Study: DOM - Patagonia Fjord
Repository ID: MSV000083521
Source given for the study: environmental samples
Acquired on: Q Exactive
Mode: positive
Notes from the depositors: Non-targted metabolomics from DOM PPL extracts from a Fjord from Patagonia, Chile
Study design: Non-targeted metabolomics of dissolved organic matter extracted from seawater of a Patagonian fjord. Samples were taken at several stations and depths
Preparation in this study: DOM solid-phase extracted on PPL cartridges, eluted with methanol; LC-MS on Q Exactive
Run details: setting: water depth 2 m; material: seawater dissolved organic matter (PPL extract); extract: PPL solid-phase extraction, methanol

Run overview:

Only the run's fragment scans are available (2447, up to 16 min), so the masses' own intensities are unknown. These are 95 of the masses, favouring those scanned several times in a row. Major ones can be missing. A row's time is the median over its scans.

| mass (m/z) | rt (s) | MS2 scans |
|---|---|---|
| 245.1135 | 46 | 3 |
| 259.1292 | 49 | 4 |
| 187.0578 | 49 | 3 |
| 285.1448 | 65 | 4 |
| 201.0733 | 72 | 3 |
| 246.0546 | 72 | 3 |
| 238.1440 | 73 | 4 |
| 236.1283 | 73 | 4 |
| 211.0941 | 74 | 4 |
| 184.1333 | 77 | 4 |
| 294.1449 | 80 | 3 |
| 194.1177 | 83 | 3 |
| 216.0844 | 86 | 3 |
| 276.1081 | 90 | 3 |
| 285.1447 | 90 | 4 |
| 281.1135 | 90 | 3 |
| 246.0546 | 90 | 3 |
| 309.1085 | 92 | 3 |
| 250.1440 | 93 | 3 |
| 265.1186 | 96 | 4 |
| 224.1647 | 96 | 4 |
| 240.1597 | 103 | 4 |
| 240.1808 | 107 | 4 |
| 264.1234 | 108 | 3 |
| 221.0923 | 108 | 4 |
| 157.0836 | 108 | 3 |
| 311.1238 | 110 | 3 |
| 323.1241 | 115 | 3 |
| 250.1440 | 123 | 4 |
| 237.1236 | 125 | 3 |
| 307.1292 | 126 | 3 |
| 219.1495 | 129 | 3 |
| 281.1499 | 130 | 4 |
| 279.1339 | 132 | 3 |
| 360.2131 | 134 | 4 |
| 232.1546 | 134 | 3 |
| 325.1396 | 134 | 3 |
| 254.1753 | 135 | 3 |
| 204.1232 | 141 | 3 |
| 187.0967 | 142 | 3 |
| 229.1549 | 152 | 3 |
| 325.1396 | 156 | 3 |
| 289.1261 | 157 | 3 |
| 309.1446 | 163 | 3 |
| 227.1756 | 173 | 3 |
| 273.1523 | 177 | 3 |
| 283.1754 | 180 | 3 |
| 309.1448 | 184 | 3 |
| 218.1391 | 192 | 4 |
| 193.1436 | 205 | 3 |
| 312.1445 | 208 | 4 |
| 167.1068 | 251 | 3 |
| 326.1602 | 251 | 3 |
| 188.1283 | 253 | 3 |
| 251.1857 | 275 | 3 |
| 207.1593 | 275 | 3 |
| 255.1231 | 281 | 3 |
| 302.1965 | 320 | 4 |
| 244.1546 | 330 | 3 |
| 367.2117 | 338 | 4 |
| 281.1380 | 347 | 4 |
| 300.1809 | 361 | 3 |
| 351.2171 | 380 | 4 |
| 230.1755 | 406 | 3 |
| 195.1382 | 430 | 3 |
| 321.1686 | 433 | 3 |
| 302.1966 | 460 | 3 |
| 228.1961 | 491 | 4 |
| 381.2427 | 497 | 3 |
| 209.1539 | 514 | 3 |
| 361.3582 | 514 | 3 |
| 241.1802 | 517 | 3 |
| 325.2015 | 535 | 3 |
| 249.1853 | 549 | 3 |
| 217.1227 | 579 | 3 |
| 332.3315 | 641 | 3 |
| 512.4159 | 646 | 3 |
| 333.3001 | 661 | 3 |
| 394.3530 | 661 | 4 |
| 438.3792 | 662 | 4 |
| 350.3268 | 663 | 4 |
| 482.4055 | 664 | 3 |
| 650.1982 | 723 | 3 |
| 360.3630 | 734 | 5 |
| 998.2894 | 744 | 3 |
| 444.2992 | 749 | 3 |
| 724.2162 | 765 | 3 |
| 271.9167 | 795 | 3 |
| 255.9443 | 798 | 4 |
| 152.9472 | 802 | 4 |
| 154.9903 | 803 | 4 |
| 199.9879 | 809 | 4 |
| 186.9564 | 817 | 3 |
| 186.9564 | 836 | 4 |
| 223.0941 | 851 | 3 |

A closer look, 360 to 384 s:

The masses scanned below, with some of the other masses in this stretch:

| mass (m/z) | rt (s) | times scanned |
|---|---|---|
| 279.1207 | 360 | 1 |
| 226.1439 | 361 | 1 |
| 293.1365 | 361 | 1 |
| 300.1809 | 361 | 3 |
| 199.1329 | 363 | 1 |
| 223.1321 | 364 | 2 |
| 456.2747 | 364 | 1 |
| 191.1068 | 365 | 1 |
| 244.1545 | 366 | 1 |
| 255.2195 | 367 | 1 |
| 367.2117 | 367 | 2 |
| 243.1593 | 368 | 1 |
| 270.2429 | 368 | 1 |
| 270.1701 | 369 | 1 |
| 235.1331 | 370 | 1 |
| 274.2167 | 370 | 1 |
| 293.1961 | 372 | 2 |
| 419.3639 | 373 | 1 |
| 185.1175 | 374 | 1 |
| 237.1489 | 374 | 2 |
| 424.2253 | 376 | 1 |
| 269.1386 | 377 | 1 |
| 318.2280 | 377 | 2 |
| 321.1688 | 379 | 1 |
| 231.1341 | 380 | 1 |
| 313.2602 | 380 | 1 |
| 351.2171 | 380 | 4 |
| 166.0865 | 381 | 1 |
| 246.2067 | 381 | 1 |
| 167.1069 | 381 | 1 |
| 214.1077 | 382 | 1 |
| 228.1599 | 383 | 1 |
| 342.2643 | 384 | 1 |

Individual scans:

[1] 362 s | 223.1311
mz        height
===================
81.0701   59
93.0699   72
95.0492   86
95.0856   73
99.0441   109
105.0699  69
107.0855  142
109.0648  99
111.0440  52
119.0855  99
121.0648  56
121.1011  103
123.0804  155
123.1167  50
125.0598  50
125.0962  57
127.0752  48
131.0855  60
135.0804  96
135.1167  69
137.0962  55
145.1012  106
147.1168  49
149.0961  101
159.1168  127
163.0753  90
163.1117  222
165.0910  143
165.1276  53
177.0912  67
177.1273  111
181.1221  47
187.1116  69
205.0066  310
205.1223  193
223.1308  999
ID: By mass alone: 165.1276 C11H17O+, 165.0910 C10H13O2+, 163.1117 C11H15O+, 159.1168 C12H15+, 149.0961 C10H13O+, 147.1168 C11H15+, 145.1012 C11H13+, 137.0962 C9H13O+, 135.1167 C10H15+, 135.0804 C9H11O+, 131.0855 C10H11+, 127.0752 C7H11O2+, 125.0962 C8H13O+, 125.0598 C7H9O2+, 123.1167 C9H15+, 121.0648 C8H9O+, 119.0855 C9H11+, 111.0440 C6H7O2+, 109.0648 C7H9O+, 107.0855 C8H11+, 105.0699 C8H9+, 99.0441 C5H7O2+, 95.0856 C7H11+, 95.0492 C6H7O+, 93.0699 C7H9+, 81.0701 C6H9+. No confident formula. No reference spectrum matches.

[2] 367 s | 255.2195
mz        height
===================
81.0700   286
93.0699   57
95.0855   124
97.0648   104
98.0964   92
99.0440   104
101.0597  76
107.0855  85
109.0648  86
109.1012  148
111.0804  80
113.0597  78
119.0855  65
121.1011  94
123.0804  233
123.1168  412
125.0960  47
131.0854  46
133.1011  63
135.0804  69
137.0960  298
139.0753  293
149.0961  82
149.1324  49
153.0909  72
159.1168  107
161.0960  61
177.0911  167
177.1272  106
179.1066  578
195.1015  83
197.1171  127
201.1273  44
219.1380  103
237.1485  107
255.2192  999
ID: By mass alone: 98.0964 C6H12N+. No confident formula. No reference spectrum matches.

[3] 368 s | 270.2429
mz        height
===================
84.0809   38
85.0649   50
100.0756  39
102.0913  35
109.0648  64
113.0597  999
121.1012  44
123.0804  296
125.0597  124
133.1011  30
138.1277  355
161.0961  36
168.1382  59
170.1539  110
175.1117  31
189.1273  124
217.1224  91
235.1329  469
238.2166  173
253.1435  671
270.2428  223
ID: Ion formula probably C16H32NO2+.
Peak assignments:
- 85.0649 C5H9O+
- 109.0648 C7H9O+
- 113.0597 C6H9O2+
- 125.0597 C7H9O2+
- 138.1277 C9H16N+
- 168.1382 C10H18NO+
- 170.1539 C10H20NO+
- 238.2166 C15H28NO+ loss of CH4O
- 270.2428 precursor

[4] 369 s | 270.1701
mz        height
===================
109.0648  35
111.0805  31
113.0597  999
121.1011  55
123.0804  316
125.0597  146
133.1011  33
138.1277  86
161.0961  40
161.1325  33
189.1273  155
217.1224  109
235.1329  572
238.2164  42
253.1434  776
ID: The ion is C14H24NO4+.
Peak assignments:
- 113.0597 C6H9O2+
- 125.0597 C7H9O2+
- 189.1273 C13H17O+
- 217.1224 C14H17O2+ loss of 2 H2O + NH3
- 235.1329 C14H19O3+ loss of H2O + NH3
- 253.1434 C14H21O4+ loss of NH3

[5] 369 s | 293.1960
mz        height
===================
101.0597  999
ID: Ion C14H29O6+, likely [M+H]+ of C14H28O6; structure open.
Chance of each structure for C14H28O6 [M+H]+:
- CCC(=O)OCCOCCOCCOCCOC(C)C (in silico) 0.05
- CC(=O)OCC(C)OCC(C)OCC(C)OCC(C)O (in silico) 0.04
- CC(=O)OC(C)COC(C)COC(C)COC(C)CO (in silico) 0.03
- none of these 0.88
Peak assignments:
- 101.0597 C5H9O2+

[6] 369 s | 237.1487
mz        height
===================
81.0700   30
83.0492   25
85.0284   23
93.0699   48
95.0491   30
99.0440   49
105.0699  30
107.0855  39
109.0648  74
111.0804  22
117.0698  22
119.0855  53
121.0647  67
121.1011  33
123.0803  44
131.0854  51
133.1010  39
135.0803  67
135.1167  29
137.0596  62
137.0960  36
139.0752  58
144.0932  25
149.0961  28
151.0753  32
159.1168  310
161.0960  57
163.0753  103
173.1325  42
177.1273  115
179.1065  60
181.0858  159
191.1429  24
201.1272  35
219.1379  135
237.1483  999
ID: The ion is C14H21O3+.
Peak assignments:
- 81.0700 C6H9+
- 83.0492 C5H7O+
- 85.0284 C4H5O2+
- 93.0699 C7H9+
- 95.0491 C6H7O+
- 99.0440 C5H7O2+
- 105.0699 C8H9+
- 107.0855 C8H11+
- 109.0648 C7H9O+
- 111.0804 C7H11O+
- 117.0698 C9H9+
- 119.0855 C9H11+
- 121.0647 C8H9O+
- 131.0854 C10H11+
- 135.0803 C9H11O+
- 135.1167 C10H15+
- 137.0596 C8H9O2+
- 137.0960 C9H13O+
- 139.0752 C8H11O2+ loss of C6H10O
- 149.0961 C10H13O+ loss of C4H8O2
- 151.0753 C9H11O2+ loss of C5H10O
- 159.1168 C12H15+ loss of C2H6O3
- 161.0960 C11H13O+ loss of C3H8O2
- 163.0753 C10H11O2+ loss of C4H10O
- 173.1325 C13H17+ loss of CH2O2 + H2O
- 177.1273 C12H17O+ loss of C2H4O2
- 179.1065 C11H15O2+ loss of C3H6O
- 181.0858 C10H13O3+ loss of C4H8
- 191.1429 C13H19O+ loss of CH2O2
- 201.1272 C14H17O+ loss of 2 H2O
- 219.1379 C14H19O2+ loss of H2O
- 237.1483 precursor

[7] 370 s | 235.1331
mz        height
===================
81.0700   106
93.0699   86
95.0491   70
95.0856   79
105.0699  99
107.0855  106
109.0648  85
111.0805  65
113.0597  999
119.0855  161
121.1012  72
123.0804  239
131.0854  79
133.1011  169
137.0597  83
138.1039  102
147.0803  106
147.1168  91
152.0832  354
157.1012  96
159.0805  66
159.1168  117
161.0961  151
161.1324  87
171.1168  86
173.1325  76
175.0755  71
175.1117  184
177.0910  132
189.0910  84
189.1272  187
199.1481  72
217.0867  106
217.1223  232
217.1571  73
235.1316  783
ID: The ion is C14H19O3+. This scan alone may not settle the call.
Peak assignments:
- 81.0700 C6H9+
- 93.0699 C7H9+
- 95.0491 C6H7O+
- 95.0856 C7H11+
- 105.0699 C8H9+
- 107.0855 C8H11+
- 109.0648 C7H9O+
- 111.0805 C7H11O+
- 113.0597 C6H9O2+
- 119.0855 C9H11+
- 131.0854 C10H11+
- 137.0597 C8H9O2+ loss of C6H10O
- 147.0803 C10H11O+ loss of C4H8O2
- 147.1168 C11H15+ loss of C3H4O3
- 152.0832 C9H12O2+•
- 157.1012 C12H13+ loss of C2H6O3
- 159.0805 C11H11O+ loss of C3H8O2
- 159.1168 C12H15+ loss of C2H4O3
- 161.0961 C11H13O+ loss of C3H6O2
- 161.1324 C12H17+ loss of C2H2O3
- 171.1168 C13H15+ loss of CH2O2 + H2O
- 173.1325 C13H17+ loss of CH2O3
- 175.0755 C11H11O2+ loss of C3H8O
- 175.1117 C12H15O+ loss of C2H4O2
- 177.0910 C11H13O2+ loss of C3H6O
- 189.0910 C12H13O2+ loss of C2H6O
- 189.1272 C13H17O+ loss of CH2O2
- 217.1223 C14H17O2+ loss of H2O
- 235.1316 precursor

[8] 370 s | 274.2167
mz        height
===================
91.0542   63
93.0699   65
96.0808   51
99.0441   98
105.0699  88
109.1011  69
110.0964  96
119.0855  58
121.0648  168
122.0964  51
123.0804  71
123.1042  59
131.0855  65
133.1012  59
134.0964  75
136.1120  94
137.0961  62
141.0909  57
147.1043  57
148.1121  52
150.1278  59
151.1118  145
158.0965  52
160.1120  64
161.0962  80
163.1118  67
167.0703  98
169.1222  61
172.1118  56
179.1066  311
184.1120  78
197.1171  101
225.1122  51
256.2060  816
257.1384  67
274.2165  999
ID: Ion C18H28NO+, likely [M+H]+ of C18H27NO; structure open.
Peak assignments:
- 91.0542 C7H7+
- 93.0699 C7H9+
- 96.0808 C6H10N+
- 105.0699 C8H9+
- 109.1011 C8H13+
- 110.0964 C7H12N+
- 119.0855 C9H11+
- 121.0648 C8H9O+
- 122.0964 C8H12N+
- 131.0855 C10H11+
- 134.0964 C9H12N+
- 136.1120 C9H14N+
- 137.0961 C9H13O+
- 148.1121 C10H14N+
- 150.1278 C10H16N+
- 151.1118 C10H15O+
- 158.0965 C11H12N+
- 160.1120 C11H14N+
- 161.0962 C11H13O+
- 163.1118 C11H15O+
- 172.1118 C12H14N+
- 256.2060 C18H26N+ loss of H2O
- 274.2165 precursor

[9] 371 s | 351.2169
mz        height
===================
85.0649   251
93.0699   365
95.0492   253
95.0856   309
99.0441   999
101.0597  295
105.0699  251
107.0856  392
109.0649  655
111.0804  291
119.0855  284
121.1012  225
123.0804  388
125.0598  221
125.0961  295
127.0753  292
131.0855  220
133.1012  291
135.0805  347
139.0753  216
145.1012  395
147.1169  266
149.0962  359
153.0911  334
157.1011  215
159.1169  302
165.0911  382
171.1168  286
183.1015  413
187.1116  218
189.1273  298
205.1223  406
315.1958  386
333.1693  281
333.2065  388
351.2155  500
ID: Ion C20H31O5+, likely [M+H]+ of C20H30O5; structure open.
Peak assignments:
- 85.0649 C5H9O+
- 93.0699 C7H9+
- 95.0492 C6H7O+
- 95.0856 C7H11+
- 99.0441 C5H7O2+
- 101.0597 C5H9O2+
- 105.0699 C8H9+
- 107.0856 C8H11+
- 109.0649 C7H9O+
- 111.0804 C7H11O+
- 119.0855 C9H11+
- 125.0598 C7H9O2+
- 125.0961 C8H13O+
- 127.0753 C7H11O2+
- 131.0855 C10H11+
- 135.0805 C9H11O+
- 139.0753 C8H11O2+
- 145.1012 C11H13+
- 147.1169 C11H15+
- 149.0962 C10H13O+
- 153.0911 C9H13O2+
- 157.1011 C12H13+
- 159.1169 C12H15+
- 165.0911 C10H13O2+
- 171.1168 C13H15+
- 183.1015 C10H15O3+
- 187.1116 C13H15O+
- 189.1273 C13H17O+
- 205.1223 C13H17O2+
- 315.1958 C20H27O3+ loss of 2 H2O
- 333.2065 C20H29O4+ loss of H2O
- 351.2155 precursor

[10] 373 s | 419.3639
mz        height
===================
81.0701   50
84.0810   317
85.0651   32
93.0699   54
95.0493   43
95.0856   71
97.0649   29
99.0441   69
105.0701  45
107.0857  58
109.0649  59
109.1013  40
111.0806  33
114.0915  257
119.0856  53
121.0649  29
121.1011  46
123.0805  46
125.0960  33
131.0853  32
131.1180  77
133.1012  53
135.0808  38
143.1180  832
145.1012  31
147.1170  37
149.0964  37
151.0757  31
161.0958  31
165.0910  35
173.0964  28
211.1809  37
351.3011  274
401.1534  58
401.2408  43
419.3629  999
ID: Ion C26H47N2O2+, likely [M+H]+ of C26H46N2O2; structure open.
Peak assignments:
- 81.0701 C6H9+
- 84.0810 C5H10N+
- 93.0699 C7H9+
- 95.0493 C6H7O+
- 95.0856 C7H11+
- 99.0441 C5H7O2+
- 105.0701 C8H9+
- 107.0857 C8H11+
- 109.0649 C7H9O+
- 109.1013 C8H13+
- 111.0806 C7H11O+
- 114.0915 C6H12NO+
- 119.0856 C9H11+
- 131.1180 C6H15N2O+
- 135.0808 C9H11O+
- 143.1180 C7H15N2O+
- 147.1170 C11H15+
- 149.0964 C10H13O+
- 165.0910 C10H13O2+
- 211.1809 C12H23N2O+
- 351.3011 C21H39N2O2+ loss of C5H8
- 419.3629 precursor

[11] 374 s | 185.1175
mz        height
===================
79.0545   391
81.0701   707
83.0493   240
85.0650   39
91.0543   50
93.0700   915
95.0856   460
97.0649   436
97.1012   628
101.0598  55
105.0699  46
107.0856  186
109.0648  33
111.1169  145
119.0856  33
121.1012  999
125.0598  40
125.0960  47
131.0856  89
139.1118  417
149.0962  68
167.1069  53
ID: The ion is C10H17O3+.
Peak assignments:
- 79.0545 C6H7+
- 81.0701 C6H9+
- 83.0493 C5H7O+
- 91.0543 C7H7+
- 93.0700 C7H9+ loss of C3H8O3
- 95.0856 C7H11+ loss of C3H6O3
- 97.0649 C6H9O+ loss of C4H8O2
- 97.1012 C7H13+ loss of C3H4O3
- 101.0598 C5H9O2+ loss of C5H8O
- 105.0699 C8H9+
- 107.0856 C8H11+ loss of C2H6O3
- 111.1169 C8H15+ loss of C2H2O3
- 125.0598 C7H9O2+ loss of C3H8O
- 125.0960 C8H13O+ loss of C2H4O2
- 131.0856 C10H11+ loss of 3 H2O
- 139.1118 C9H15O+ loss of CH2O2
- 149.0962 C10H13O+ loss of 2 H2O
- 167.1069 C10H15O2+ loss of H2O

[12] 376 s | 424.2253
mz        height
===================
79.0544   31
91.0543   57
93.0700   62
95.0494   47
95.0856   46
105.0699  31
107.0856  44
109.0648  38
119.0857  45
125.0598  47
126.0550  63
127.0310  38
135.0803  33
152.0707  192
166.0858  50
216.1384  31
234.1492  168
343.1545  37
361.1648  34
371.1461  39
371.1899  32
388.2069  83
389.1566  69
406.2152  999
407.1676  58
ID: Ion C23H35ClNO4+, likely [M+H]+ of C23H34ClNO4; structure open. This scan alone may not settle the call.
Peak assignments:
- 91.0543 C7H7+
- 93.0700 C7H9+
- 95.0494 C6H7O+
- 95.0856 C7H11+
- 107.0856 C8H11+
- 119.0857 C9H11+
- 125.0598 C7H9O2+
- 126.0550 C6H8NO2+
- 152.0707 C8H10NO2+
- 166.0858 C9H12NO2+
- 234.1492 C14H20NO2+
- 406.2152 C23H33ClNO3+ loss of H2O

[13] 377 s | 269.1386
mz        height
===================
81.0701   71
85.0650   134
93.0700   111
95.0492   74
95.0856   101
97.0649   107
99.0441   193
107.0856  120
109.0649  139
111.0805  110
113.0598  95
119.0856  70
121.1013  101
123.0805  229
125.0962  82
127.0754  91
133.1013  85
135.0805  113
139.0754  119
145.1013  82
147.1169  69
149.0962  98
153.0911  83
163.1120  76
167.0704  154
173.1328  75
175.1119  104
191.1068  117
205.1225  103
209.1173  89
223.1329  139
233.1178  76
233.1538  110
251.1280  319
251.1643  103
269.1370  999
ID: The ion is C14H21O5+.
Peak assignments:
- 81.0701 C6H9+
- 85.0650 C5H9O+
- 93.0700 C7H9+
- 95.0492 C6H7O+
- 95.0856 C7H11+
- 97.0649 C6H9O+
- 99.0441 C5H7O2+
- 107.0856 C8H11+
- 109.0649 C7H9O+
- 111.0805 C7H11O+
- 113.0598 C6H9O2+
- 119.0856 C9H11+
- 125.0962 C8H13O+
- 127.0754 C7H11O2+
- 135.0805 C9H11O+
- 139.0754 C8H11O2+
- 145.1013 C11H13+
- 147.1169 C11H15+
- 149.0962 C10H13O+
- 153.0911 C9H13O2+
- 163.1120 C11H15O+
- 167.0704 C9H11O3+
- 173.1328 C13H17+ loss of CH4O5
- 175.1119 C12H15O+ loss of C2H6O4
- 191.1068 C12H15O2+ loss of C2H6O3
- 205.1225 C13H17O2+ loss of CH2O2 + H2O
- 209.1173 C12H17O3+ loss of C2H4O2
- 223.1329 C13H19O3+ loss of CH2O2
- 233.1178 C14H17O3+ loss of 2 H2O
- 251.1280 C14H19O4+ loss of H2O
- 269.1370 precursor

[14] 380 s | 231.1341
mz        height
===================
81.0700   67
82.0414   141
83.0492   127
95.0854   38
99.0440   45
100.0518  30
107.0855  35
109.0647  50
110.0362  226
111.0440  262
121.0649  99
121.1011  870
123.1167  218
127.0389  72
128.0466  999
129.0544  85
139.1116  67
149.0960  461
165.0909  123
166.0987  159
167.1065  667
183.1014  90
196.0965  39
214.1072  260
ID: Ion C10H19N2O4+, likely [M+NH4]+ of C10H15NO4; structure open.
Peak assignments:
- 81.0700 C6H9+
- 83.0492 C5H7O+
- 99.0440 C5H7O2+
- 109.0647 C7H9O+
- 110.0362 C6H6O2+•
- 111.0440 C6H7O2+
- 121.0649 C8H9O+
- 123.1167 C9H15+
- 127.0389 C6H7O3+
- 129.0544 C6H9O3+
- 139.1116 C9H15O+ loss of CH4N2O3
- 214.1072 C10H16NO4+ loss of NH3

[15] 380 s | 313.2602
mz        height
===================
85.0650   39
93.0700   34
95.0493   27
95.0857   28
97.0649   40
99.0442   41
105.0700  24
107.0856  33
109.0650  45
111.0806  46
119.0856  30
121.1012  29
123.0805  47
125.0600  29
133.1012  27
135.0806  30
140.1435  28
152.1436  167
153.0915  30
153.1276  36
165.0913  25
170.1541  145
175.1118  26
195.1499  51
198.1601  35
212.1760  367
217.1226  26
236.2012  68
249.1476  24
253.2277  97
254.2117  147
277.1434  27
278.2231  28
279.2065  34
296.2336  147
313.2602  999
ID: Ion C16H33N4O2+, likely [M+H]+ of C16H32N4O2; structure open.
Peak assignments:
- 85.0650 C5H9O+
- 93.0700 C7H9+
- 95.0493 C6H7O+
- 95.0857 C7H11+
- 97.0649 C6H9O+
- 99.0442 C5H7O2+
- 105.0700 C8H9+
- 107.0856 C8H11+
- 109.0650 C7H9O+
- 111.0806 C7H11O+
- 119.0856 C9H11+
- 125.0600 C7H9O2+
- 135.0806 C9H11O+
- 140.1435 C9H18N+
- 152.1436 C10H18N+
- 153.0915 C9H13O2+
- 153.1276 C10H17O+
- 165.0913 C10H13O2+
- 170.1541 C10H20NO+
- 195.1499 C11H19N2O+
- 198.1601 C10H20N3O+
- 212.1760 C11H22N3O+
- 236.2012 C15H26NO+ loss of CH7N3O
- 253.2277 C15H29N2O+ loss of CH4N2O
- 254.2117 C15H28NO2+ loss of CH5N3
- 278.2231 C16H28N3O+ loss of H2O + NH3
- 296.2336 C16H30N3O2+ loss of NH3
- 313.2602 precursor

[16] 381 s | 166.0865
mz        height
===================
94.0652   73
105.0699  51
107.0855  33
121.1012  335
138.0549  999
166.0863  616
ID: [M+H]+ of C9H11NO2; best candidate, uncertain: benzocaine, CCOC(=O)c1ccc(N)cc1.
Chance of each structure for C9H11NO2 [M+H]+:
- benzocaine, CCOC(=O)c1ccc(N)cc1 0.64
- Ethyl 3-aminobenzoate, CCOC(=O)c1cccc(N)c1 0.10
- none of these 0.26
Peak assignments:
- 94.0652 C6H8N+ loss of C3H4O2
- 105.0699 C8H9+ loss of CH3NO2
- 138.0549 C7H8NO2+ loss of C2H4
- 166.0863 precursor

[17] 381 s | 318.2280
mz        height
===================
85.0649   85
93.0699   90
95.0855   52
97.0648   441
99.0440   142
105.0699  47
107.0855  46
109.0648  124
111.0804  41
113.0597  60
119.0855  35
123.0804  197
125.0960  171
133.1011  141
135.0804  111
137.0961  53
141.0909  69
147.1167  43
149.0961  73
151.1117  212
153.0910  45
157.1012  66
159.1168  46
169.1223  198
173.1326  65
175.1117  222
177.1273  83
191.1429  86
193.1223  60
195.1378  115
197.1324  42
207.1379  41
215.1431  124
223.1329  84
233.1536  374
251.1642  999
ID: Ion C16H32NO5+, likely [M+NH4]+ of C16H28O5; structure open.
Peak assignments:
- 85.0649 C5H9O+
- 93.0699 C7H9+
- 95.0855 C7H11+
- 97.0648 C6H9O+
- 99.0440 C5H7O2+
- 105.0699 C8H9+
- 107.0855 C8H11+
- 109.0648 C7H9O+
- 111.0804 C7H11O+
- 113.0597 C6H9O2+
- 125.0960 C8H13O+
- 135.0804 C9H11O+
- 137.0961 C9H13O+
- 141.0909 C8H13O2+
- 147.1167 C11H15+
- 149.0961 C10H13O+
- 151.1117 C10H15O+
- 153.0910 C9H13O2+
- 157.1012 C12H13+
- 159.1168 C12H15+
- 169.1223 C10H17O2+
- 173.1326 C13H17+
- 191.1429 C13H19O+
- 207.1379 C13H19O2+
- 215.1431 C15H19O+
- 223.1329 C13H19O3+
- 233.1536 C15H21O2+
- 251.1642 C15H23O3+

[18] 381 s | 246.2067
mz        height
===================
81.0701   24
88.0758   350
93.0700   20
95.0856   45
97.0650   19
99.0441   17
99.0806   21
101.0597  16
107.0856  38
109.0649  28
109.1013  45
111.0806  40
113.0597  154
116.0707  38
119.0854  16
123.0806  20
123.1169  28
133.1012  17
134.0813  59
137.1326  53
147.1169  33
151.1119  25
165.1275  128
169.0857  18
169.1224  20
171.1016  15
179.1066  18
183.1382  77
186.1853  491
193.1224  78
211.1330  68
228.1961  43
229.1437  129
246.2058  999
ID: The ion is C13H28NO3+.
Peak assignments:
- 81.0701 C6H9+
- 88.0758 C4H10NO+
- 93.0700 C7H9+
- 95.0856 C7H11+
- 99.0806 C6H11O+
- 107.0856 C8H11+
- 109.0649 C7H9O+
- 109.1013 C8H13+
- 111.0806 C7H11O+
- 113.0597 C6H9O2+
- 116.0707 C5H10NO2+
- 123.1169 C9H15+
- 134.0813 C5H12NO3+
- 137.1326 C10H17+
- 147.1169 C11H15+
- 151.1119 C10H15O+
- 165.1275 C11H17O+
- 183.1382 C11H19O2+
- 186.1853 C11H24NO+ loss of C2H4O2
- 228.1961 C13H26NO2+ loss of H2O
- 246.2058 precursor

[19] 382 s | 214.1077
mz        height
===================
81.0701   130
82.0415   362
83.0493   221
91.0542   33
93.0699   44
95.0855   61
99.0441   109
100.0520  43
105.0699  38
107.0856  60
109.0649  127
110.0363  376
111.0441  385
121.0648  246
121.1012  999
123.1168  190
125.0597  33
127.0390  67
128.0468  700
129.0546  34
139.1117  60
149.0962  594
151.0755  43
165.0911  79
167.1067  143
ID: Appears at about the same time as scan 14, and the two masses fit one molecule, C10H15NO4, as [M+NH4]+ there and [M+H]+ here. So this ion is probably C10H16NO4+.
Peak assignments:
- 81.0701 C6H9+
- 83.0493 C5H7O+
- 93.0699 C7H9+
- 95.0855 C7H11+
- 99.0441 C5H7O2+
- 107.0856 C8H11+
- 109.0649 C7H9O+
- 110.0363 C6H6O2+•
- 111.0441 C6H7O2+
- 121.0648 C8H9O+ loss of C2H7NO3
- 123.1168 C9H15+ loss of CHNO4
- 127.0390 C6H7O3+ loss of C4H9NO
- 139.1117 C9H15O+ loss of CHNO3
- 151.0755 C9H11O2+ loss of CH5NO2

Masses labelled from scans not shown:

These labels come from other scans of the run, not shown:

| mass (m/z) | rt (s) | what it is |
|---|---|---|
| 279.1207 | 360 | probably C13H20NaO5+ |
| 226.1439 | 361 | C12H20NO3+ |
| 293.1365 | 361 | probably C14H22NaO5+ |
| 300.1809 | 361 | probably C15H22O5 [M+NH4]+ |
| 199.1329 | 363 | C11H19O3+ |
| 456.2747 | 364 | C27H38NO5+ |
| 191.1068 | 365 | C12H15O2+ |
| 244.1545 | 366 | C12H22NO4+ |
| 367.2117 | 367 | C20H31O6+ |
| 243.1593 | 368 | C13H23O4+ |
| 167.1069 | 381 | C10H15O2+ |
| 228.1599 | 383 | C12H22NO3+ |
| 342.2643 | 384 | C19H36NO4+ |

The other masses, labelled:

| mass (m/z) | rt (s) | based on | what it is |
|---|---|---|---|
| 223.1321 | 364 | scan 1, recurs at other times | unknown (perhaps background, or a peak's tail) |
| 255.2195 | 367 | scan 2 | unknown |
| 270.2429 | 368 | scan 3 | tentatively C16H32NO2+ |
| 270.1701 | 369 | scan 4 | C14H24NO4+ |
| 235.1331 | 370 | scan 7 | probably C14H19O3+ |
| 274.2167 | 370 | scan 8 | probably C18H27NO [M+H]+ |
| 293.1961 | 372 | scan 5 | probably C14H28O6 [M+H]+ |
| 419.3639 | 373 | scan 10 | probably C26H46N2O2 [M+H]+ |
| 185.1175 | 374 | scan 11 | C10H17O3+ |
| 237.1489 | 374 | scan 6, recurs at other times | C14H21O3+ (perhaps background, or a peak's tail) |
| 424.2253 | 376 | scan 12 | probably C23H34ClNO4 [M+H]+ |
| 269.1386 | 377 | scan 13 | C14H21O5+ |
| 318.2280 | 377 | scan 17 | probably C16H28O5 [M+NH4]+ |
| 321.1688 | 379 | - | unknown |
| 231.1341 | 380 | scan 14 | probably C10H15NO4 [M+NH4]+ |
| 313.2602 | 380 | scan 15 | probably C16H32N4O2 [M+H]+ |
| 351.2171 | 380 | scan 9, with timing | probably C20H30O5 [M+H]+, though it may just be [M+K]+ of the molecule that gives 313.2602 (C16H32N4O2) |
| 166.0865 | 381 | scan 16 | tentatively benzocaine, C9H11NO2 [M+H]+ |
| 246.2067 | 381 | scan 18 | C13H28NO3+ |
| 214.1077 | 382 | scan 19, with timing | probably [M+H]+ of the molecule that gives 231.1341 (C10H15NO4) |

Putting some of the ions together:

- At 380 s, 2 masses probably come from one molecule, C10H15NO4: 231.1341 [M+NH4]+ and 214.1077 [M+H]+.